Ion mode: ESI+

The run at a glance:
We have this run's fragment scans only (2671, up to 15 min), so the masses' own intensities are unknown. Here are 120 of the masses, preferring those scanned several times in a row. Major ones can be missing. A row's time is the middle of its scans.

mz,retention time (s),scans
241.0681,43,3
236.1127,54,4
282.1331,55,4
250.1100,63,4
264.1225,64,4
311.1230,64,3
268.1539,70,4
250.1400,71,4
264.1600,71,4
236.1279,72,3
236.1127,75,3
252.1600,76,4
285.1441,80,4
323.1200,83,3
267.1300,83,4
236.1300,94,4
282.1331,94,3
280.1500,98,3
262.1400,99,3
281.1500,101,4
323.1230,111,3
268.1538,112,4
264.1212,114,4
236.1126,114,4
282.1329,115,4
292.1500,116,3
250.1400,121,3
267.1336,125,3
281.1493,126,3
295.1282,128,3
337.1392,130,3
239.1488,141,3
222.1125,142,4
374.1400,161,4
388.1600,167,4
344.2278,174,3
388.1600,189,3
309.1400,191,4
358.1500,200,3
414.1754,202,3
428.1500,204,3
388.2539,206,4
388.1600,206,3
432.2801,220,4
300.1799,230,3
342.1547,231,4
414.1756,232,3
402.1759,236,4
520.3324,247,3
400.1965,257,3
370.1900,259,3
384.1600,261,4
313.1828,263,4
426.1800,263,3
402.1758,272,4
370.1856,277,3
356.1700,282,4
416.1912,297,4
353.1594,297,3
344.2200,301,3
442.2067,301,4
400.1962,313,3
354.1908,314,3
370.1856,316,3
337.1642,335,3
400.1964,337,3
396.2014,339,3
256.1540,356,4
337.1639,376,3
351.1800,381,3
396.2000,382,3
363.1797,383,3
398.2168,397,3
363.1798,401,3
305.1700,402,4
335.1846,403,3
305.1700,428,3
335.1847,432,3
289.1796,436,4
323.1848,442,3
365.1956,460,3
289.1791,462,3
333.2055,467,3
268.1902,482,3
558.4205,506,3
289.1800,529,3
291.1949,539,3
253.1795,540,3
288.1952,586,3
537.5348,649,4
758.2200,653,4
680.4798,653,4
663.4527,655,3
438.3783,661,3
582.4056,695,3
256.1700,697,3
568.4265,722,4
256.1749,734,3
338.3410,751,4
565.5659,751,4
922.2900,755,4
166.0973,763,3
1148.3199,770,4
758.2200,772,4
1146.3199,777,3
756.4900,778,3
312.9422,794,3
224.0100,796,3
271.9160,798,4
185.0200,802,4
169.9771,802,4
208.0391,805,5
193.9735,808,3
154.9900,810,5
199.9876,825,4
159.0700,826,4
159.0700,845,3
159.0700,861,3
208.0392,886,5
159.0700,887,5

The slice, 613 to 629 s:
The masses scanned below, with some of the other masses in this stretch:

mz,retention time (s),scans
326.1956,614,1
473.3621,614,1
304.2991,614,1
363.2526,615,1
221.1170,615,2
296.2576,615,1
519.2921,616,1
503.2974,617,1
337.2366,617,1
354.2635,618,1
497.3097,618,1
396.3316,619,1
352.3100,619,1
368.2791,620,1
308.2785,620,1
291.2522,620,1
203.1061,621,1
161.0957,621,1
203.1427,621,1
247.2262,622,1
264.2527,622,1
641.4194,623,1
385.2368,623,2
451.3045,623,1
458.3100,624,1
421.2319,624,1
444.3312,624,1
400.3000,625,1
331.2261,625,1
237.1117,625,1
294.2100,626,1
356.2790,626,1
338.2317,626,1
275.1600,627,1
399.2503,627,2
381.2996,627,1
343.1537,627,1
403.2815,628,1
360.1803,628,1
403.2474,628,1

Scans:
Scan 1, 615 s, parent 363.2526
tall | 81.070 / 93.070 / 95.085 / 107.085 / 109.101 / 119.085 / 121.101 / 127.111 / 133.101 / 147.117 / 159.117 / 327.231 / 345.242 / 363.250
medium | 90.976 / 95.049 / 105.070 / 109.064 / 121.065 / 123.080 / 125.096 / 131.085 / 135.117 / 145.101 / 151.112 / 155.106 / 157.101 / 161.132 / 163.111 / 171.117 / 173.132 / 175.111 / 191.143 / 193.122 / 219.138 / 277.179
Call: Ion formula C22H35O4+; adduct and structure open. (p = 1.00).
Peak formulas, by exact mass: m/z 81.070 C6H9+; m/z 93.070 C7H9+; m/z 95.049 C6H7O+; m/z 95.085 C7H11+; m/z 105.070 C8H9+; m/z 107.085 C8H11+; m/z 109.064 C7H9O+; m/z 109.101 C8H13+; m/z 119.085 C9H11+; m/z 121.065 C8H9O+; m/z 123.080 C8H11O+; m/z 125.096 C8H13O+; m/z 127.111 C8H15O+; m/z 131.085 C10H11+; m/z 135.117 C10H15+; m/z 147.117 C11H15+; m/z 151.112 C10H15O+; m/z 155.106 C9H15O2+; m/z 157.101 C12H13+; m/z 161.132 C12H17+; m/z 163.111 C11H15O+; m/z 171.117 C13H15+; m/z 173.132 C13H17+; m/z 175.111 C12H15O+; m/z 191.143 C13H19O+; m/z 193.122 C12H17O2+; m/z 219.138 C14H19O2+; m/z 277.179 C17H25O3+; m/z 327.231 C22H31O2+; m/z 345.242 C22H33O3+; m/z 363.250 C22H35O4+ precursor

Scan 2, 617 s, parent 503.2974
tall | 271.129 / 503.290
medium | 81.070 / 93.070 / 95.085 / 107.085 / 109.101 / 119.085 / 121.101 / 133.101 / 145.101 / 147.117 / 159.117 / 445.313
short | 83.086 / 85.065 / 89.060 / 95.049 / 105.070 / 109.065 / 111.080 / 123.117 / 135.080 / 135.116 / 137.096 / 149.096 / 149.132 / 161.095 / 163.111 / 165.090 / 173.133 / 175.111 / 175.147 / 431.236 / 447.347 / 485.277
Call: Fragments with one fitting formula: 147.117 C11H15+, 137.096 C9H13O+, 119.085 C9H11+, 109.101 C8H13+, 109.065 C7H9O+, 107.085 C8H11+, 95.085 C7H11+, 93.070 C7H9+, 81.070 C6H9+. Candidate ion formulas, none certain: C27H44NaO7+, score 0.32; C24H48KO8+, score 0.09.

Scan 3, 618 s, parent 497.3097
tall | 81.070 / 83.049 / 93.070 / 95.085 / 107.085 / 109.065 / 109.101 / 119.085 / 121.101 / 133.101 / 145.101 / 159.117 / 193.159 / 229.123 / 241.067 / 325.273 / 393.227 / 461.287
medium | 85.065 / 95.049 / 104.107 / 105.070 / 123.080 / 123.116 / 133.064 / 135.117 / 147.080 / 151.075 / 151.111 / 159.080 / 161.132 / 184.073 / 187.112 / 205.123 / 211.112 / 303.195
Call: C27H45O8+; most likely C27H44O8 as [M+H]+. No structure assigned. (p = 0.80).
Peak formulas, by exact mass: m/z 81.070 C6H9+; m/z 83.049 C5H7O+; m/z 85.065 C5H9O+; m/z 93.070 C7H9+; m/z 95.049 C6H7O+; m/z 95.085 C7H11+; m/z 105.070 C8H9+; m/z 107.085 C8H11+; m/z 109.065 C7H9O+; m/z 109.101 C8H13+; m/z 119.085 C9H11+; m/z 123.080 C8H11O+; m/z 123.116 C9H15+; m/z 133.064 C9H9O+; m/z 135.117 C10H15+; m/z 147.080 C10H11O+; m/z 151.075 C9H11O2+; m/z 151.111 C10H15O+; m/z 159.080 C11H11O+; m/z 161.132 C12H17+; m/z 187.112 C13H15O+; m/z 193.159 C13H21O+; m/z 205.123 C13H17O2+; m/z 211.112 C15H15O+; m/z 229.123 C15H17O2+; m/z 303.195 C19H27O3+; m/z 325.273 C20H37O3+; m/z 393.227 C22H33O6+

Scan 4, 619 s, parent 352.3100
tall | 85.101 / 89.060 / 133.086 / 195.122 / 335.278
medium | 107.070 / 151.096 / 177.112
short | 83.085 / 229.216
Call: Fragments with one fitting formula: 151.096 C6H15O4+, 107.070 C4H11O3+, 89.060 C4H9O2+, 85.101 C6H13+.

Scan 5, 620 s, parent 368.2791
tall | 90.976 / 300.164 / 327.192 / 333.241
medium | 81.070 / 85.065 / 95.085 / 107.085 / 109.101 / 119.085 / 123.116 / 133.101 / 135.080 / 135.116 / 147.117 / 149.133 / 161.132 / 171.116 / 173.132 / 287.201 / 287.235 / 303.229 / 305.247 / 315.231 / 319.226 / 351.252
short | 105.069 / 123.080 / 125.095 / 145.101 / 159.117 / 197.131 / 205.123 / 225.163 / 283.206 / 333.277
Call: C21H38NO4+; most likely C21H34O4 as [M+NH4]+. No structure assigned. (p = 1.00).
Structure candidates for C21H34O4 [M+NH4]+, most likely first: Pregnanetriolone, CC(O)C1(O)CCC2C3CCC4CC(O)CCC4(C)C3C(=O)CC21C, p=0.16; COC12CCC3C(CCC4C(C)(C(=O)O)CCCC34C)(CC1(C)O)C2, p=0.03; not listed, p=0.81
Peak formulas, by exact mass: m/z 81.070 C6H9+; m/z 85.065 C5H9O+; m/z 95.085 C7H11+; m/z 105.069 C8H9+; m/z 107.085 C8H11+; m/z 109.101 C8H13+; m/z 119.085 C9H11+; m/z 123.080 C8H11O+; m/z 123.116 C9H15+; m/z 125.095 C8H13O+; m/z 135.080 C9H11O+; m/z 135.116 C10H15+; m/z 147.117 C11H15+; m/z 149.133 C11H17+; m/z 161.132 C12H17+; m/z 171.116 C13H15+; m/z 173.132 C13H17+; m/z 283.206 C20H27O+; m/z 287.201 C19H27O2+; m/z 305.247 C20H33O2+; m/z 315.231 C21H31O2+; m/z 319.226 C20H31O3+; m/z 333.241 C21H33O3+; m/z 351.252 C21H35O4+

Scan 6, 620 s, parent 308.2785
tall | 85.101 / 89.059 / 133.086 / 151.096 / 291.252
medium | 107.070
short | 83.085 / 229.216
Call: [M+NH4]+ of C16H34O4; a weak lead is 2-[2-(2-decoxyethoxy)ethoxy]ethanol, CCCCCCCCCCOCCOCCOCCO or something close to it. (p = 0.56).
Peak formulas, by exact mass: m/z 85.101 C6H13+; m/z 107.070 C4H11O3+; m/z 151.096 C6H15O4+; m/z 291.252 C16H35O4+

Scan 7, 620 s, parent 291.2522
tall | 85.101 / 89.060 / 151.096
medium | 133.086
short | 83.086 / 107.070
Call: Comes out with scan 6, and together they fit one molecule, C16H34O4, as [M+NH4]+ there and [M+H]+ here. That would make the ion C16H35O4+.
Peak formulas, by exact mass: m/z 85.101 C6H13+; m/z 107.070 C4H11O3+; m/z 151.096 C6H15O4+

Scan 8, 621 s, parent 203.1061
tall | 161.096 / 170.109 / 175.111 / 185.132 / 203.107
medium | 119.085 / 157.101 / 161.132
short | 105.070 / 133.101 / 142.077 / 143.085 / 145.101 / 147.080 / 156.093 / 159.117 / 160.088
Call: Ion formula C13H15O2+; adduct and structure open.

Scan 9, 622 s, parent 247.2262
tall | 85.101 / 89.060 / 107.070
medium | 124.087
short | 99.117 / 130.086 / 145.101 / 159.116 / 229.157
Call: [M+H]+ of C14H30O3; a weak lead is 2-(2-decoxyethoxy)ethanol, CCCCCCCCCCOCCOCCO or something close to it. (p = 0.61). Class: Organooxygen compounds.
Peak formulas, by exact mass: m/z 85.101 C6H13+; m/z 107.070 C4H11O3+

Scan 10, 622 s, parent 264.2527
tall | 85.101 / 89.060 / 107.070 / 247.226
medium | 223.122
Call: Elutes with scan 9, and the two masses fit one molecule, C14H30O3, as [M+H]+ there and [M+NH4]+ here. That would make the ion C14H34NO3+.
Structure candidates for C14H30O3 [M+NH4]+, most likely first: 2-(2-decoxyethoxy)ethanol, CCCCCCCCCCOCCOCCO, p=0.30; 2-[2-(8-methylnonoxy)ethoxy]ethanol, CC(C)CCCCCCCOCCOCCO, p=0.07; not listed, p=0.63
Peak formulas, by exact mass: m/z 85.101 C6H13+; m/z 107.070 C4H11O3+; m/z 247.226 C14H31O3+

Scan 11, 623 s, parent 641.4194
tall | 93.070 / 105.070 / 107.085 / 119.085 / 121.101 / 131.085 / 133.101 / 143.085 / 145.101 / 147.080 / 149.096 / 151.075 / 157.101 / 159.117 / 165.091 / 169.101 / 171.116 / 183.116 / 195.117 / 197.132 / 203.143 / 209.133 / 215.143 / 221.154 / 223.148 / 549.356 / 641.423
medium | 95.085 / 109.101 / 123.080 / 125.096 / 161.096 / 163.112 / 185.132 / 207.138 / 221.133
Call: Fragments with one fitting formula: 171.116 C13H15+, 169.101 C13H13+, 163.112 C11H15O+, 157.101 C12H13+, 151.075 C9H11O2+, 149.096 C10H13O+, 143.085 C11H11+, 131.085 C10H11+, 125.096 C8H13O+, 123.080 C8H11O+, 119.085 C9H11+, 109.101 C8H13+, 107.085 C8H11+, 105.070 C8H9+, 95.085 C7H11+, 93.070 C7H9+.

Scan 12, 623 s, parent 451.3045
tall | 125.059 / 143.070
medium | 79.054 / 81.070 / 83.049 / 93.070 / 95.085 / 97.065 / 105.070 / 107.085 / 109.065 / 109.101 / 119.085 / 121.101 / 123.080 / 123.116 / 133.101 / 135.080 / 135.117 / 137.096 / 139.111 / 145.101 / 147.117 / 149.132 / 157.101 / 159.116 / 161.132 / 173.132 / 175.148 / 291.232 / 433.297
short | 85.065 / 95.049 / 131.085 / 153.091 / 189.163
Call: Ion formula C26H43O6+; adduct and structure open. (p = 0.97).
Peak formulas, by exact mass: m/z 79.054 C6H7+; m/z 81.070 C6H9+; m/z 83.049 C5H7O+; m/z 85.065 C5H9O+; m/z 93.070 C7H9+; m/z 95.049 C6H7O+; m/z 95.085 C7H11+; m/z 97.065 C6H9O+; m/z 105.070 C8H9+; m/z 107.085 C8H11+; m/z 109.065 C7H9O+; m/z 109.101 C8H13+; m/z 119.085 C9H11+; m/z 123.080 C8H11O+; m/z 123.116 C9H15+; m/z 125.059 C7H9O2+; m/z 131.085 C10H11+; m/z 135.080 C9H11O+; m/z 135.117 C10H15+; m/z 137.096 C9H13O+; m/z 139.111 C9H15O+; m/z 143.070 C7H11O3+; m/z 147.117 C11H15+; m/z 149.132 C11H17+; m/z 153.091 C9H13O2+; m/z 157.101 C12H13+; m/z 161.132 C12H17+; m/z 173.132 C13H17+; m/z 175.148 C13H19+; m/z 189.163 C14H21+; m/z 291.232 C19H31O2+

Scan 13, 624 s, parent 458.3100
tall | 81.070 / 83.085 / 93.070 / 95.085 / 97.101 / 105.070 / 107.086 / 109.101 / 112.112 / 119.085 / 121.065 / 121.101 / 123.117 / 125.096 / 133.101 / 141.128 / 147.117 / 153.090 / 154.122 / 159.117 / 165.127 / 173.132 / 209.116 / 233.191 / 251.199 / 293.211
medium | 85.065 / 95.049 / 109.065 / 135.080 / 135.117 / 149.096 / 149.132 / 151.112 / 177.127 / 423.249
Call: Ion formula probably C24H44NO7+. This scan alone may not settle the call. (p = 0.90).
Peak formulas, by exact mass: m/z 81.070 C6H9+; m/z 83.085 C6H11+; m/z 85.065 C5H9O+; m/z 93.070 C7H9+; m/z 95.049 C6H7O+; m/z 95.085 C7H11+; m/z 97.101 C7H13+; m/z 105.070 C8H9+; m/z 107.086 C8H11+; m/z 109.065 C7H9O+; m/z 109.101 C8H13+; m/z 119.085 C9H11+; m/z 121.065 C8H9O+; m/z 123.117 C9H15+; m/z 125.096 C8H13O+; m/z 135.080 C9H11O+; m/z 135.117 C10H15+; m/z 141.128 C9H17O+; m/z 147.117 C11H15+; m/z 149.096 C10H13O+; m/z 149.132 C11H17+; m/z 151.112 C10H15O+; m/z 153.090 C9H13O2+; m/z 154.122 C9H16NO+; m/z 165.127 C11H17O+; m/z 173.132 C13H17+; m/z 177.127 C12H17O+; m/z 209.116 C12H17O3+; m/z 251.199 C16H27O2+; m/z 293.211 C18H29O3+

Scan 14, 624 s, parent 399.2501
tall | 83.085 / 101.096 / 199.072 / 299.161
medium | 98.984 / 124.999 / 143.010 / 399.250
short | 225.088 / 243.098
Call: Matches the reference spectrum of Tri(butoxyethyl)phosphate. Formula C18H39O7P, ion [M+H]+, structure CCCCOCCOP(=O)(OCCOCCCC)OCCOCCCC.
Peak formulas, by exact mass: m/z 83.085 C6H11+; m/z 98.984 H4O4P+; m/z 101.096 C6H13O+; m/z 124.999 C2H6O4P+; m/z 143.010 C2H8O5P+; m/z 199.072 C6H16O5P+; m/z 225.088 C8H18O5P+; m/z 243.098 C8H20O6P+; m/z 299.161 C12H28O6P+; m/z 399.250 C18H40O7P+ precursor

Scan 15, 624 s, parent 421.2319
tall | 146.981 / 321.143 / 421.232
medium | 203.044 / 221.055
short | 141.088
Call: Comes out with scan 14, and together they fit one molecule, C18H39O7P, as [M+H]+ there and [M+Na]+ here. That would make the ion C18H39NaO7P+.
Structure candidates for C18H39O7P [M+Na]+, most likely first: Tri(butoxyethyl)phosphate, CCCCOCCOP(=O)(OCCOCCCC)OCCOCCCC, p=0.17; not listed, p=0.83
Peak formulas, by exact mass: m/z 141.088 C6H14NaO2+; m/z 146.981 C2H5NaO4P+; m/z 203.044 C6H13NaO4P+; m/z 221.055 C6H15NaO5P+; m/z 321.143 C12H27NaO6P+; m/z 421.232 C18H39NaO7P+ precursor

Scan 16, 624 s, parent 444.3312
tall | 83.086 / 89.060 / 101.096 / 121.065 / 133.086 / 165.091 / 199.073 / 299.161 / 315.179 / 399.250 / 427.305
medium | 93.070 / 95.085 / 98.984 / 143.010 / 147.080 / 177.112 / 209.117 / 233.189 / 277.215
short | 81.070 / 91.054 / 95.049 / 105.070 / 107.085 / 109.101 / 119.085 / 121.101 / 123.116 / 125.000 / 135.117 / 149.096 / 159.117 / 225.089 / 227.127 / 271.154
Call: Ion formula C24H46NO6+; adduct and structure open. (p = 1.00). Class: Benzene and substituted derivatives.
Peak formulas, by exact mass: m/z 81.070 C6H9+; m/z 83.086 C6H11+; m/z 93.070 C7H9+; m/z 95.085 C7H11+; m/z 101.096 C6H13O+; m/z 107.085 C8H11+; m/z 121.065 C8H9O+; m/z 147.080 C10H11O+; m/z 165.091 C10H13O2+; m/z 209.117 C12H17O3+; m/z 233.189 C16H25O+; m/z 315.179 C16H27O6+; m/z 427.305 C24H43O6+

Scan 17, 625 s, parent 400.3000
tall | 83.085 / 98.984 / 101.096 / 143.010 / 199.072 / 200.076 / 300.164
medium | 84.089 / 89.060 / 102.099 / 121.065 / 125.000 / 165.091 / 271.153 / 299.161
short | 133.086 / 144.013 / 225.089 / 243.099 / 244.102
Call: Fragments with one fitting formula: 121.065 C8H9O+, 101.096 C6H13O+, 89.060 C4H9O2+, 83.085 C6H11+.

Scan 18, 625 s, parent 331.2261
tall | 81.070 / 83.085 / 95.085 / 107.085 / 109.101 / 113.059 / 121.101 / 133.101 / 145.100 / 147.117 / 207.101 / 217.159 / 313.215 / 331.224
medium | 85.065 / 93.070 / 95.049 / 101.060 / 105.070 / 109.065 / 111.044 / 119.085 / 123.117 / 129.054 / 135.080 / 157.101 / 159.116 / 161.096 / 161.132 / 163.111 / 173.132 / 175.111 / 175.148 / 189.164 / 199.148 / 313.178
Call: Ion formula C21H31O3+; adduct and structure open. (p = 0.99).
Peak formulas, by exact mass: m/z 81.070 C6H9+; m/z 83.085 C6H11+; m/z 85.065 C5H9O+; m/z 93.070 C7H9+; m/z 95.049 C6H7O+; m/z 95.085 C7H11+; m/z 101.060 C5H9O2+; m/z 105.070 C8H9+; m/z 107.085 C8H11+; m/z 109.065 C7H9O+; m/z 109.101 C8H13+; m/z 111.044 C6H7O2+; m/z 113.059 C6H9O2+; m/z 119.085 C9H11+; m/z 123.117 C9H15+; m/z 129.054 C6H9O3+; m/z 135.080 C9H11O+; m/z 147.117 C11H15+; m/z 157.101 C12H13+; m/z 161.096 C11H13O+; m/z 161.132 C12H17+; m/z 163.111 C11H15O+; m/z 173.132 C13H17+; m/z 175.111 C12H15O+; m/z 175.148 C13H19+; m/z 189.164 C14H21+; m/z 199.148 C15H19+; m/z 207.101 C12H15O3+; m/z 217.159 C15H21O+; m/z 313.215 C21H29O2+; m/z 331.224 C21H31O3+ precursor

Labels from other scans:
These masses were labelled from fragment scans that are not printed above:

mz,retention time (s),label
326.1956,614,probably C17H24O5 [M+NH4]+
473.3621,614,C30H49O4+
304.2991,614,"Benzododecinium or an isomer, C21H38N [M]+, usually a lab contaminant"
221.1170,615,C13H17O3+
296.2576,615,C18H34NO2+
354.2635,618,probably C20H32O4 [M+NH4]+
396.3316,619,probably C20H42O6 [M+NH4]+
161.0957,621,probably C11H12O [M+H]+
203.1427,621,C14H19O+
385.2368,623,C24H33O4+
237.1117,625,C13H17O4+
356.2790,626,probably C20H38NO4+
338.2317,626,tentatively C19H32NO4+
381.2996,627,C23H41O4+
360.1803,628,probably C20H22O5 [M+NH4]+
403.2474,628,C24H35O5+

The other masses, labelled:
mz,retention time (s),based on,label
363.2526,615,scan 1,C22H35O4+
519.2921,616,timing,probably [M+Na]+ of the molecule that gives 497.3097 (C27H44O8)
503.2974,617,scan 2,not assigned
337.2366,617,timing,probably [M+H]+ of the molecule that gives 354.2635 (C20H32O4)
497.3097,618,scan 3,probably C27H44O8 [M+H]+
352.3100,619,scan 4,not assigned
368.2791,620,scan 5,probably C21H34O4 [M+NH4]+
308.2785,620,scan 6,"tentatively 2-[2-(2-decoxyethoxy)ethoxy]ethanol or an isomer, C16H34O4 [M+NH4]+, usually a lab contaminant"
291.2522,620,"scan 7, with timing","probably [M+H]+ of the molecule that gives 308.2785 (tentatively 2-[2-(2-decoxyethoxy)ethoxy]ethanol or an isomer), usually a lab contaminant"
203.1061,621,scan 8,probably C13H15O2+
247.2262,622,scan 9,"tentatively 2-(2-decoxyethoxy)ethanol or an isomer, C14H30O3 [M+H]+, usually a lab contaminant"
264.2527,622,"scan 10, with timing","probably [M+NH4]+ of the molecule that gives 247.2262 (tentatively 2-(2-decoxyethoxy)ethanol or an isomer), usually a lab contaminant"
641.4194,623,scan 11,not assigned
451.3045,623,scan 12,C26H43O6+
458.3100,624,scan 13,tentatively C24H44NO7+
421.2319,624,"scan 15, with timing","probably [M+Na]+ of the molecule that gives 399.2503 (putatively Tri(butoxyethyl)phosphate), usually a lab contaminant"
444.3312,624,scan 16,C24H46NO6+
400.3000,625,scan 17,not assigned
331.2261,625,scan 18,C21H31O3+
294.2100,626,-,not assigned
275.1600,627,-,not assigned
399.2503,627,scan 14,"putatively Tri(butoxyethyl)phosphate, C18H39O7P [M+H]+, usually a lab contaminant"
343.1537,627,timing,probably [M+H]+ of the molecule that gives 360.1803 (C20H22O5)
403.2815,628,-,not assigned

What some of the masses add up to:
- At 618 s, 2 masses probably come from one molecule, C20H32O4: 354.2635 [M+NH4]+ and 337.2366 [M+H]+.
- At 618 s, 2 masses probably come from one molecule, C27H44O8: 497.3097 [M+H]+ and 519.2921 [M+Na]+.
- At 620 s, 2 masses probably come from one molecule, tentatively 2-[2-(2-decoxyethoxy)ethoxy]ethanol or an isomer (C16H34O4), usually a lab contaminant: 308.2785 [M+NH4]+ and 291.2522 [M+H]+.
- At 622 s, 2 masses probably come from one molecule, tentatively 2-(2-decoxyethoxy)ethanol or an isomer (C14H30O3), usually a lab contaminant: 247.2262 [M+H]+ and 264.2527 [M+NH4]+.
- At 627 s, 2 masses probably come from one molecule, putatively Tri(butoxyethyl)phosphate (C18H39O7P), usually a lab contaminant: 399.2503 [M+H]+ and 421.2319 [M+Na]+.
- At 628 s, 2 masses probably come from one molecule, C20H22O5: 360.1803 [M+NH4]+ and 343.1537 [M+H]+.